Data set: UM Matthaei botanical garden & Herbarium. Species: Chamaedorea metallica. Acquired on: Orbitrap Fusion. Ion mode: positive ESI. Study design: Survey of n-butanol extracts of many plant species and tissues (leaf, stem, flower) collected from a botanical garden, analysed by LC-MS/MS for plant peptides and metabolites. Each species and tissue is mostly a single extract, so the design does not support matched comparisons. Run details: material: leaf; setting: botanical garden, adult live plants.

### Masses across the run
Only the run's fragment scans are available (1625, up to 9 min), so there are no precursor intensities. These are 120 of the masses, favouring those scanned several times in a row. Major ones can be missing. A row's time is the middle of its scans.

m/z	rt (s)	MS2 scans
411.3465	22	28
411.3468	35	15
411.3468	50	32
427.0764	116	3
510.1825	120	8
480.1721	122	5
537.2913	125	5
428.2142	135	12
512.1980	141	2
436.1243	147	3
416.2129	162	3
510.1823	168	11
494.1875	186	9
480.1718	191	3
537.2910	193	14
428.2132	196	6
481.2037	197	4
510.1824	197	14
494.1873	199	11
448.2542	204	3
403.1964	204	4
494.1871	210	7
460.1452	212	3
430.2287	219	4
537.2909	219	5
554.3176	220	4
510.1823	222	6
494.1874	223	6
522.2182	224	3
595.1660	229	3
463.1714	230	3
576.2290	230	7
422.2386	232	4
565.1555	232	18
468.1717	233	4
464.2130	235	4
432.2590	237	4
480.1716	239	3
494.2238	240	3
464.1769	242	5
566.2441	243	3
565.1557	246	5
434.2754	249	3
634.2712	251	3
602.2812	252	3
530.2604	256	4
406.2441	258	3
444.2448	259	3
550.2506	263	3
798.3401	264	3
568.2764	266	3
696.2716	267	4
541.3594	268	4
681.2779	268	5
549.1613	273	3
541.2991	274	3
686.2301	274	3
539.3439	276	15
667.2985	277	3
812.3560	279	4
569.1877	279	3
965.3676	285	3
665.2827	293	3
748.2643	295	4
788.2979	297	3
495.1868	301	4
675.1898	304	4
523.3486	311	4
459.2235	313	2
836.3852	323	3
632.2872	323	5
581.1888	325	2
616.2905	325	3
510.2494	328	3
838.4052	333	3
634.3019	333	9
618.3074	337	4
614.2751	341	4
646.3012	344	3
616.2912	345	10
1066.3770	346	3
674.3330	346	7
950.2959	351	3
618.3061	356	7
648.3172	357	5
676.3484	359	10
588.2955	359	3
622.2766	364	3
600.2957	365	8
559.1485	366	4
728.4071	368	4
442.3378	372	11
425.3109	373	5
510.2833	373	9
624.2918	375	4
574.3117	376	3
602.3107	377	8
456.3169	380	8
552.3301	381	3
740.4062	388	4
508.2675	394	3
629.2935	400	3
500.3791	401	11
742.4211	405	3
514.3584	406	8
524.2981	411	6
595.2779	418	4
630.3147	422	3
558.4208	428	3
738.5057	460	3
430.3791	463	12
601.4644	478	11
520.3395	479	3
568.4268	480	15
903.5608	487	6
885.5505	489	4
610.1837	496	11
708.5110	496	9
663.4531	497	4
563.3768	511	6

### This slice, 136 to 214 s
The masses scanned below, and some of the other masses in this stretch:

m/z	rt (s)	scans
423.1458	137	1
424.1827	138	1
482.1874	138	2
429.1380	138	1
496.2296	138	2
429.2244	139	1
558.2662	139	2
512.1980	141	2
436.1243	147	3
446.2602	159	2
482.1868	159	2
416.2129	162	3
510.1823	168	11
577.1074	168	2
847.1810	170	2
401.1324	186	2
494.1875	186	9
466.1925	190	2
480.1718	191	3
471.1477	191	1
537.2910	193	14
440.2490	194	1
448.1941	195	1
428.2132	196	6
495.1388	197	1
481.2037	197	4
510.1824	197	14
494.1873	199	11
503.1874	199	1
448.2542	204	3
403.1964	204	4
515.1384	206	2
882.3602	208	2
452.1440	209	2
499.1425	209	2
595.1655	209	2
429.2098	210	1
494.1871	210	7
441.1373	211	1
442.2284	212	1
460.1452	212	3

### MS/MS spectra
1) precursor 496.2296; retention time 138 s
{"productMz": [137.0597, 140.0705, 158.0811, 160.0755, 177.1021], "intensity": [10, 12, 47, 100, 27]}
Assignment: Formula candidates: C23H34N3O9+, score 0.22. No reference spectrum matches.

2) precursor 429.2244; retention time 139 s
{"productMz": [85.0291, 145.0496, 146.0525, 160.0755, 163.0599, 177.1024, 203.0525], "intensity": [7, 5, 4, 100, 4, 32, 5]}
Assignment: Low-mass fragments fit 85.0291 C4H5O2+. Formula candidates: C20H33N2O8+, score 0.11. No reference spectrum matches.

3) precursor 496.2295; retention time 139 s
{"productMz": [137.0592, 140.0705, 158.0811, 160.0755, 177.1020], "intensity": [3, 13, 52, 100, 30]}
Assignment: Formula candidates: C24H38N3O4S2+, score 0.09. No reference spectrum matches.

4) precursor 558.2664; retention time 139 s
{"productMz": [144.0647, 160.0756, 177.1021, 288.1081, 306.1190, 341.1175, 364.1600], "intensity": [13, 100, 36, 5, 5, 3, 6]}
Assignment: Tentative composition C30H40NO9+. This scan alone may not settle the call.

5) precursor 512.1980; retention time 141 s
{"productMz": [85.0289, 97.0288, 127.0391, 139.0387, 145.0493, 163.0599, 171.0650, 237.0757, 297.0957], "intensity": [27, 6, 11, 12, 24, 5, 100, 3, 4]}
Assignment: Likely formula C20H30O14 ([M+NH4]+, ion C20H34NO14+). Class: Organooxygen compounds.

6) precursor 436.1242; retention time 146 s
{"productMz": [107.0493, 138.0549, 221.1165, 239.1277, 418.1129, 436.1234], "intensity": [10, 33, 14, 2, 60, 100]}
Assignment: Level 4: C20H21NO10 | [M+H]+.

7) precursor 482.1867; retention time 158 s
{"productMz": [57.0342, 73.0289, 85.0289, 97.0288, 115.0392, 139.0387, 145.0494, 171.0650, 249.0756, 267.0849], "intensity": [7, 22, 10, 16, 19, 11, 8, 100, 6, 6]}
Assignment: Level 3: related to the [M+NH4]+ ion of Gaultherin, COC(=O)c1ccccc1OC1OC(COC2OCC(O)C(O)C2O)C(O)C(O)C1O, with +H2O (+18.0106 Da). Ion formula C19H32NO13+. The formula is firmer than the structure.

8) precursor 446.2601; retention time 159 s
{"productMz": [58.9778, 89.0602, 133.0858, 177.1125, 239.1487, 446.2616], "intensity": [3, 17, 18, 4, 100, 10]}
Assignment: Low-mass fragments fit 89.0602 C4H9O2+. Formula candidates: C18H40NO11+, score 0.36. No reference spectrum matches.

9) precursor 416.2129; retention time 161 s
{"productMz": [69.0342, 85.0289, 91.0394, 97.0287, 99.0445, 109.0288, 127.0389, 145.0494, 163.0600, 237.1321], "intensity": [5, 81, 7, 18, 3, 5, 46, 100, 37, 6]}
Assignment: Fragments: 163.0600 C6H11O5+, 145.0494 C6H9O4+, 97.0287 C5H5O2+, 91.0394 C3H7O3+, 85.0289 C4H5O2+, 69.0342 C4H5O+. [M+NH4]+ of C16H30O11; a weak lead is CCCCOC1OC(CO)C(OC2OC(CO)C(O)C(O)C2O)C(O)C1O or something close to it.
Possible structures for C16H30O11 [M+NH4]+ (probability):
  CCCCOC1OC(CO)C(OC2OC(CO)C(O)C(O)C2O)C(O)C1O (0.34)
  not listed (0.66)

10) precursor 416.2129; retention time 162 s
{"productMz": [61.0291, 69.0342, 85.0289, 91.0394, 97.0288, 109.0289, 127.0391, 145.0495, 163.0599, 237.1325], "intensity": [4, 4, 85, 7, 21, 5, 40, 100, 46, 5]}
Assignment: [M+NH4]+ of C16H30O11; a weak lead is CCCCOC1OC(CO)C(OC2OC(CO)C(O)C(O)C2O)C(O)C1O or something close to it.
Possible structures for C16H30O11 [M+NH4]+ (probability):
  CCCCOC1OC(CO)C(OC2OC(CO)C(O)C(O)C2O)C(O)C1O (0.34)
  not listed (0.66)

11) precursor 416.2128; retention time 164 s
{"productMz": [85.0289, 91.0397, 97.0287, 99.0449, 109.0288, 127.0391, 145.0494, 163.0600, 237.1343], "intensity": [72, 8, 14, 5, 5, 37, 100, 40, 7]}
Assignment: [M+NH4]+ of C16H30O11; a weak lead is CCCCOC1OC(CO)C(OC2OC(CO)C(O)C(O)C2O)C(O)C1O or something close to it.
Possible structures for C16H30O11 [M+NH4]+ (probability):
  CCCCOC1OC(CO)C(OC2OC(CO)C(O)C(O)C2O)C(O)C1O (0.34)
  not listed (0.66)

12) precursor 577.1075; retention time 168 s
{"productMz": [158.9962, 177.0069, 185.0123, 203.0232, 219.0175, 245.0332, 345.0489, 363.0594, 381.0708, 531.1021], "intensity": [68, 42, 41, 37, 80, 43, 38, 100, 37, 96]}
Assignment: Neutral losses: CH2O2 to 531.1021. Formula candidates: C22H26ClN2O14+, score 0.14. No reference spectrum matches.

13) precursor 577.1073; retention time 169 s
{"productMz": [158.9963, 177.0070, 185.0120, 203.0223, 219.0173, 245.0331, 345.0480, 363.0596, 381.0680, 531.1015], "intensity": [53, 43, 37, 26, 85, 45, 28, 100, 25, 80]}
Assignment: Neutral losses: CH2O2 to 531.1015. Formula candidates: C22H26ClN2O14+, score 0.11. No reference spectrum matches.

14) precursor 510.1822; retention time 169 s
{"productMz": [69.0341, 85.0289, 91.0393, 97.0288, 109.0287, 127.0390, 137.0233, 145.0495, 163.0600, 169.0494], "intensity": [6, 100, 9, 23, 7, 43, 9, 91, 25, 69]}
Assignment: Assigned product ions: 169.0494 C8H9O4+, 145.0495 C6H9O4+, 85.0289 C4H5O2+. Composition C20H32NO14+; not identified further.

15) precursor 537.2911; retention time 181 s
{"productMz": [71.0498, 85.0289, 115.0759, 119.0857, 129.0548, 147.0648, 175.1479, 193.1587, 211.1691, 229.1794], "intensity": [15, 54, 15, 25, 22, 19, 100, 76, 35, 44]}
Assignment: Likely formula C25H44O12 ([M+H]+, ion C25H45O12+).

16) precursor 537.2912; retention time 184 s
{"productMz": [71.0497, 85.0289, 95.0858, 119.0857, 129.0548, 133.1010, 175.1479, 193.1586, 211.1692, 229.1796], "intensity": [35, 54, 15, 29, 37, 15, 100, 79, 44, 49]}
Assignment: Likely formula C25H44O12 ([M+H]+, ion C25H45O12+).

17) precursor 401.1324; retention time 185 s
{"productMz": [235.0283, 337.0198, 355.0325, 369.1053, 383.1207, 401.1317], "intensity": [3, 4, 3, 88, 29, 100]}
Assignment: Neutral losses: CH4O to 369.1053. Formula candidates: C18H22N2NaO7+, score 0.51. If right, neutral C18H22N2O7, [M+Na]+. If C18H22N2NaO7+: fragment formulas: 383.1207 C18H20N2NaO6+, 369.1053 C17H18N2NaO6+. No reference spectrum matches.

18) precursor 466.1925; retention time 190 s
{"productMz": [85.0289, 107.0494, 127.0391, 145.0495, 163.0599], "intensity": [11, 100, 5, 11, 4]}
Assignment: Assigned product ions: 145.0495 C6H9O4+, 107.0494 C7H7O+, 85.0289 C4H5O2+. Likely formula C19H28O12 ([M+NH4]+, ion C19H32NO12+). Class: Organooxygen compounds.

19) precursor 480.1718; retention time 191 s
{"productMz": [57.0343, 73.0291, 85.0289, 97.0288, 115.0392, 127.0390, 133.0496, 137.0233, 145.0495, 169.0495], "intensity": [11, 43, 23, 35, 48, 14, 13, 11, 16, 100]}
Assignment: Assigned ions: 169.0495 C8H9O4+, 115.0392 C5H7O3+. Level 3: related to the [M+NH4]+ ion of Gaultherin, COC(=O)c1ccccc1OC1OC(COC2OCC(O)C(O)C2O)C(O)C(O)C1O, with +O (+15.9949 Da). So [M+NH4]+ of C19H26O13. Most simply an extra oxygen (hydroxylated or oxidized form), position undetermined.

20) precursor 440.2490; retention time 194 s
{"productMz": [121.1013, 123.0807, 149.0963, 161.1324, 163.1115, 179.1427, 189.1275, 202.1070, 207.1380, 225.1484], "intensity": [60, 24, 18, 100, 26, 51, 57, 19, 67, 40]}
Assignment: Likely formula C19H34O10 ([M+NH4]+, ion C19H38NO10+).

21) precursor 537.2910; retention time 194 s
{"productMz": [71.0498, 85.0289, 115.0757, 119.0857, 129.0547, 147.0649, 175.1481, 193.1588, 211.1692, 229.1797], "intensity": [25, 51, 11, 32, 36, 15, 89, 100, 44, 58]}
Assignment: Fragments: 229.1797 C13H25O3+, 193.1588 C13H21O+, 175.1481 C13H19+, 85.0289 C4H5O2+. Likely formula C25H44O12 ([M+H]+, ion C25H45O12+).

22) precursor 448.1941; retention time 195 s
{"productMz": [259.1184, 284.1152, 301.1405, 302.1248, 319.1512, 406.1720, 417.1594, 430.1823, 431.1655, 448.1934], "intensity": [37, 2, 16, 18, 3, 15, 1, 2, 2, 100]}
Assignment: Likely formula C19H25N7O6 ([M+H]+, ion C19H26N7O6+). Class: Carboxylic acids and derivatives.
Possible structures for C19H25N7O6 [M+H]+ (probability):
  NC1=NC2NCC(CNc3ccc(C(=O)NC(CCC(=O)O)C(=O)O)cc3)NC2C(=O)N1 (0.57)
  not listed (0.43)

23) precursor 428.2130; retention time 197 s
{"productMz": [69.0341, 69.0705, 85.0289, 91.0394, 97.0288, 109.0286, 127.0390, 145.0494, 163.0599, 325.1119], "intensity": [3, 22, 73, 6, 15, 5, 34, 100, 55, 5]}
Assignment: Fragments: 145.0494 C6H9O4+, 85.0289 C4H5O2+. Likely formula C17H30O11 ([M+NH4]+, ion C17H34NO11+). Class: Fatty Acyls.
Possible structures for C17H30O11 [M+NH4]+ (probability):
  CC(C)=CCOC1OC(COC2OC(CO)C(O)C(O)C2O)C(O)C(O)C1O (0.27)
  Lentztrehalose B, CC(C)=CCOC1C(CO)OC(OC2OC(CO)C(O)C(O)C2O)C(O)C1O (0.03)
  not listed (0.70)

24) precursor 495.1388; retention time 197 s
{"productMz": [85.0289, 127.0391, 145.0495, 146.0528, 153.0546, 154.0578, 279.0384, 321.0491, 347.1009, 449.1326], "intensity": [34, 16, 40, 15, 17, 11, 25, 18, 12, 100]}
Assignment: Neutral losses: CH2O2 to 449.1326. Low-mass fragments fit 85.0289 C4H5O2+. Formula: undetermined. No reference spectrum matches.

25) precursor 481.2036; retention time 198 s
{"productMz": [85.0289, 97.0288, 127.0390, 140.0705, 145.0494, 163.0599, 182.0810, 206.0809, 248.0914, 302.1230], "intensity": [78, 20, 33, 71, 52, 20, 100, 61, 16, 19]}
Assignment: Likely formula C19H29NO12 ([M+NH4]+, ion C19H33N2O12+).

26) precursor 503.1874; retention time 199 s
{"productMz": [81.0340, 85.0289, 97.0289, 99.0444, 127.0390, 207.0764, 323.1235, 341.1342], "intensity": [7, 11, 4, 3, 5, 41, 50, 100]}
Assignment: Likely formula C21H30N2O12 ([M+H]+, ion C21H31N2O12+).

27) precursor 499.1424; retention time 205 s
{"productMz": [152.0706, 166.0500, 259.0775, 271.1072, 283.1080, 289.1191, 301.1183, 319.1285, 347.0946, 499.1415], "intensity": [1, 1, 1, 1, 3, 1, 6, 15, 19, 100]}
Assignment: Composition C20H28NaO13+; not identified further. This ion alone may not settle the call.

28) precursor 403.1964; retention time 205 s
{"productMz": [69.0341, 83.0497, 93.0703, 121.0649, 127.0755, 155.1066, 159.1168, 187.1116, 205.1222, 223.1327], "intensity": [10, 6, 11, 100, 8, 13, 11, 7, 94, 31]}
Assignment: Neutral losses: C6H12O6 to 223.1327. Likely formula C19H30O9 ([M+H]+, ion C19H31O9+).

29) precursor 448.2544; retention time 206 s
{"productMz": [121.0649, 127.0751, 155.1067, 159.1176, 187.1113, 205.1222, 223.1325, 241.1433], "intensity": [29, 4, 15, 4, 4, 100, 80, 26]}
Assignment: Tentative composition C21H38NO9+.

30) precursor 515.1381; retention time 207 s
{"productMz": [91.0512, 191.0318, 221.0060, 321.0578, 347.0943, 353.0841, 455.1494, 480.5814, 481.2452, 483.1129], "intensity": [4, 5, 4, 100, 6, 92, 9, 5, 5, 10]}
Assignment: Peaks explained: 483.1129 C19H24NaO13+, 353.0841 C14H18NaO9+, 347.0943 C12H20NaO10+, 321.0578 C13H14NaO8+. Likely formula C20H28O14 ([M+Na]+, ion C20H28NaO14+).

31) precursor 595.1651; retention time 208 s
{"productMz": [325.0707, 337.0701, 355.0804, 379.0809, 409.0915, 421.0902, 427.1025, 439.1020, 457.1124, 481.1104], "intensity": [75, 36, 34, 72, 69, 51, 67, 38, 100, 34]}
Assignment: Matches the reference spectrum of Vicenin 2. Formula C27H30O15, ion [M+H]+, structure O=c1cc(-c2ccc(O)cc2)oc2c(C3OC(CO)C(O)C(O)C3O)c(O)c(C3OC(CO)C(O)C(O)C3O)c(O)c12. Ambiguous: 5,7-dihydroxy-3-(4-hydroxyphenyl)-6,8-bis[3,4,5-trihydroxy-6-(hydroxymethyl)oxan-2-yl]chromen-4-one (O=c1c(-c2ccc(O)cc2)coc2c(C3OC(CO)C(O)C(O)C3O)c(O)c(C3OC(CO)C(O)C(O)C3O)c(O)c12) fits too.

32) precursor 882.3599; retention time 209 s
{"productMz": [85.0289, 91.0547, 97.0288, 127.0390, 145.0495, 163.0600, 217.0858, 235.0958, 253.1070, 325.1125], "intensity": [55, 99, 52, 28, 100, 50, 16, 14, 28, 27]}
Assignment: Assigned ions: 145.0495 C6H9O4+, 91.0547 C7H7+. Tentative composition C38H60NO22+.

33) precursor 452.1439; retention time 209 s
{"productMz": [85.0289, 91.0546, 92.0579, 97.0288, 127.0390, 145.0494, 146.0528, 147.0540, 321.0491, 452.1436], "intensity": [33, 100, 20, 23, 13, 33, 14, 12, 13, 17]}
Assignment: Low-mass fragments fit 97.0288 C5H5O2+, 91.0546 C7H7+, 85.0289 C4H5O2+. Formula: undetermined. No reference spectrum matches.

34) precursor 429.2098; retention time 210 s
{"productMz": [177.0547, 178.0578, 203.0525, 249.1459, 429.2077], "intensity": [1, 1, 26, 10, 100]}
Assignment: Composition C19H34NaO9+; not identified further.

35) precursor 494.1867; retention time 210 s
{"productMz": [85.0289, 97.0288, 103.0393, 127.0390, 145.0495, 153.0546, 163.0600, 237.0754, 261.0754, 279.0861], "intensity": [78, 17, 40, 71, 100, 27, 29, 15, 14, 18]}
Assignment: Peaks explained: 163.0600 C6H11O5+, 145.0495 C6H9O4+, 103.0393 C4H7O3+, 85.0289 C4H5O2+. Likely formula C20H28O13 ([M+NH4]+, ion C20H32NO13+).

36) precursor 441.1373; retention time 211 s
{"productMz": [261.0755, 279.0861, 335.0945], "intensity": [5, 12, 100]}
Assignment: Likely formula C18H26O11 ([M+Na]+, ion C18H26NaO11+).

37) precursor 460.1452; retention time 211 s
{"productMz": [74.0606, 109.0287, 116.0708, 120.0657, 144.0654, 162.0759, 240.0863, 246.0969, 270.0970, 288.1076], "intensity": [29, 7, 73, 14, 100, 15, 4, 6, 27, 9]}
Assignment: Composition C19H26NO12+; not identified further.

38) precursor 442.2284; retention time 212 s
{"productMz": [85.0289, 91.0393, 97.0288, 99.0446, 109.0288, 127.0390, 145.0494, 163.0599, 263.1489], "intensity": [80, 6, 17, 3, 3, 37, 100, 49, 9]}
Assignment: Likely formula C18H32O11 ([M+NH4]+, ion C18H36NO11+). Class: Fatty Acyls.

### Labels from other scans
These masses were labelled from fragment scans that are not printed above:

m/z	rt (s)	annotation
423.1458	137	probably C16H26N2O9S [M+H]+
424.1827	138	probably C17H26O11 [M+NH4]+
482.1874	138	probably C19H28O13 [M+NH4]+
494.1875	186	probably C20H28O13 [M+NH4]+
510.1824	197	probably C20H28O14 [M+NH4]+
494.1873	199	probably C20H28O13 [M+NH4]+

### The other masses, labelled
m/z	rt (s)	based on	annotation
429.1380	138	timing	probably [M+Na]+ of the molecule that gives 424.1827 (C17H26O11)
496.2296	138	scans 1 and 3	no label
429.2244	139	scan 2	no label
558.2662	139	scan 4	tentatively C30H40NO9+
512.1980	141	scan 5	probably C20H30O14 [M+NH4]+
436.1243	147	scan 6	probably C20H21NO10 [M+H]+
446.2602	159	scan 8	no label
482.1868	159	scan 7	C19H32NO13+
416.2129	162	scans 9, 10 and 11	tentatively CCCCOC1OC(CO)C(OC2OC(CO)C(O)C(O)C2O)C(O)C1O or an isomer, C16H30O11 [M+NH4]+
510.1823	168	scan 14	C20H32NO14+
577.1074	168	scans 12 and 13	no label
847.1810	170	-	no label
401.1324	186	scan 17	no label
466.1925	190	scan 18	probably C19H28O12 [M+NH4]+
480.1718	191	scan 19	probably C19H26O13 [M+NH4]+
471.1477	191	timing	probably [M+Na]+ of the molecule that gives 466.1925 (C19H28O12)
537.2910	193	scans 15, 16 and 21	probably C25H44O12 [M+H]+
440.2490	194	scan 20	probably C19H34O10 [M+NH4]+
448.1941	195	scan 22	probably C19H25N7O6 [M+H]+
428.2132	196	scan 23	probably C17H30O11 [M+NH4]+
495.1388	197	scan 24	no label
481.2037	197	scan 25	probably C19H29NO12 [M+NH4]+
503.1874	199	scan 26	probably C21H30N2O12 [M+H]+
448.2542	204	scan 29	tentatively C21H38NO9+
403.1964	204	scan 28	probably C19H30O9 [M+H]+
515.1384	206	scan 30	probably C20H28O14 [M+Na]+
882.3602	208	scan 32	tentatively C38H60NO22+
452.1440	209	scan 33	no label
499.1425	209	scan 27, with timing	probably [M+Na]+ of the molecule that gives 494.1871 (C20H28O13)
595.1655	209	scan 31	putatively Vicenin 2 or an isomer, C27H30O15 [M+H]+
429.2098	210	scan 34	C19H34NaO9+
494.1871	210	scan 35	probably C20H28O13 [M+NH4]+
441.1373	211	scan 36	probably C18H26O11 [M+Na]+
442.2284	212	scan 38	probably C18H32O11 [M+NH4]+
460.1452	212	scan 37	C19H26NO12+

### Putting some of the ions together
- At 138 s, 2 masses probably come from one molecule, C17H26O11: 424.1827 [M+NH4]+ and 429.1380 [M+Na]+.
- At 190 s, 2 masses probably come from one molecule, C19H28O12: 466.1925 [M+NH4]+ and 471.1477 [M+Na]+.
- At 210 s, 2 masses probably come from one molecule, C20H28O13: 494.1871 [M+NH4]+ and 499.1425 [M+Na]+.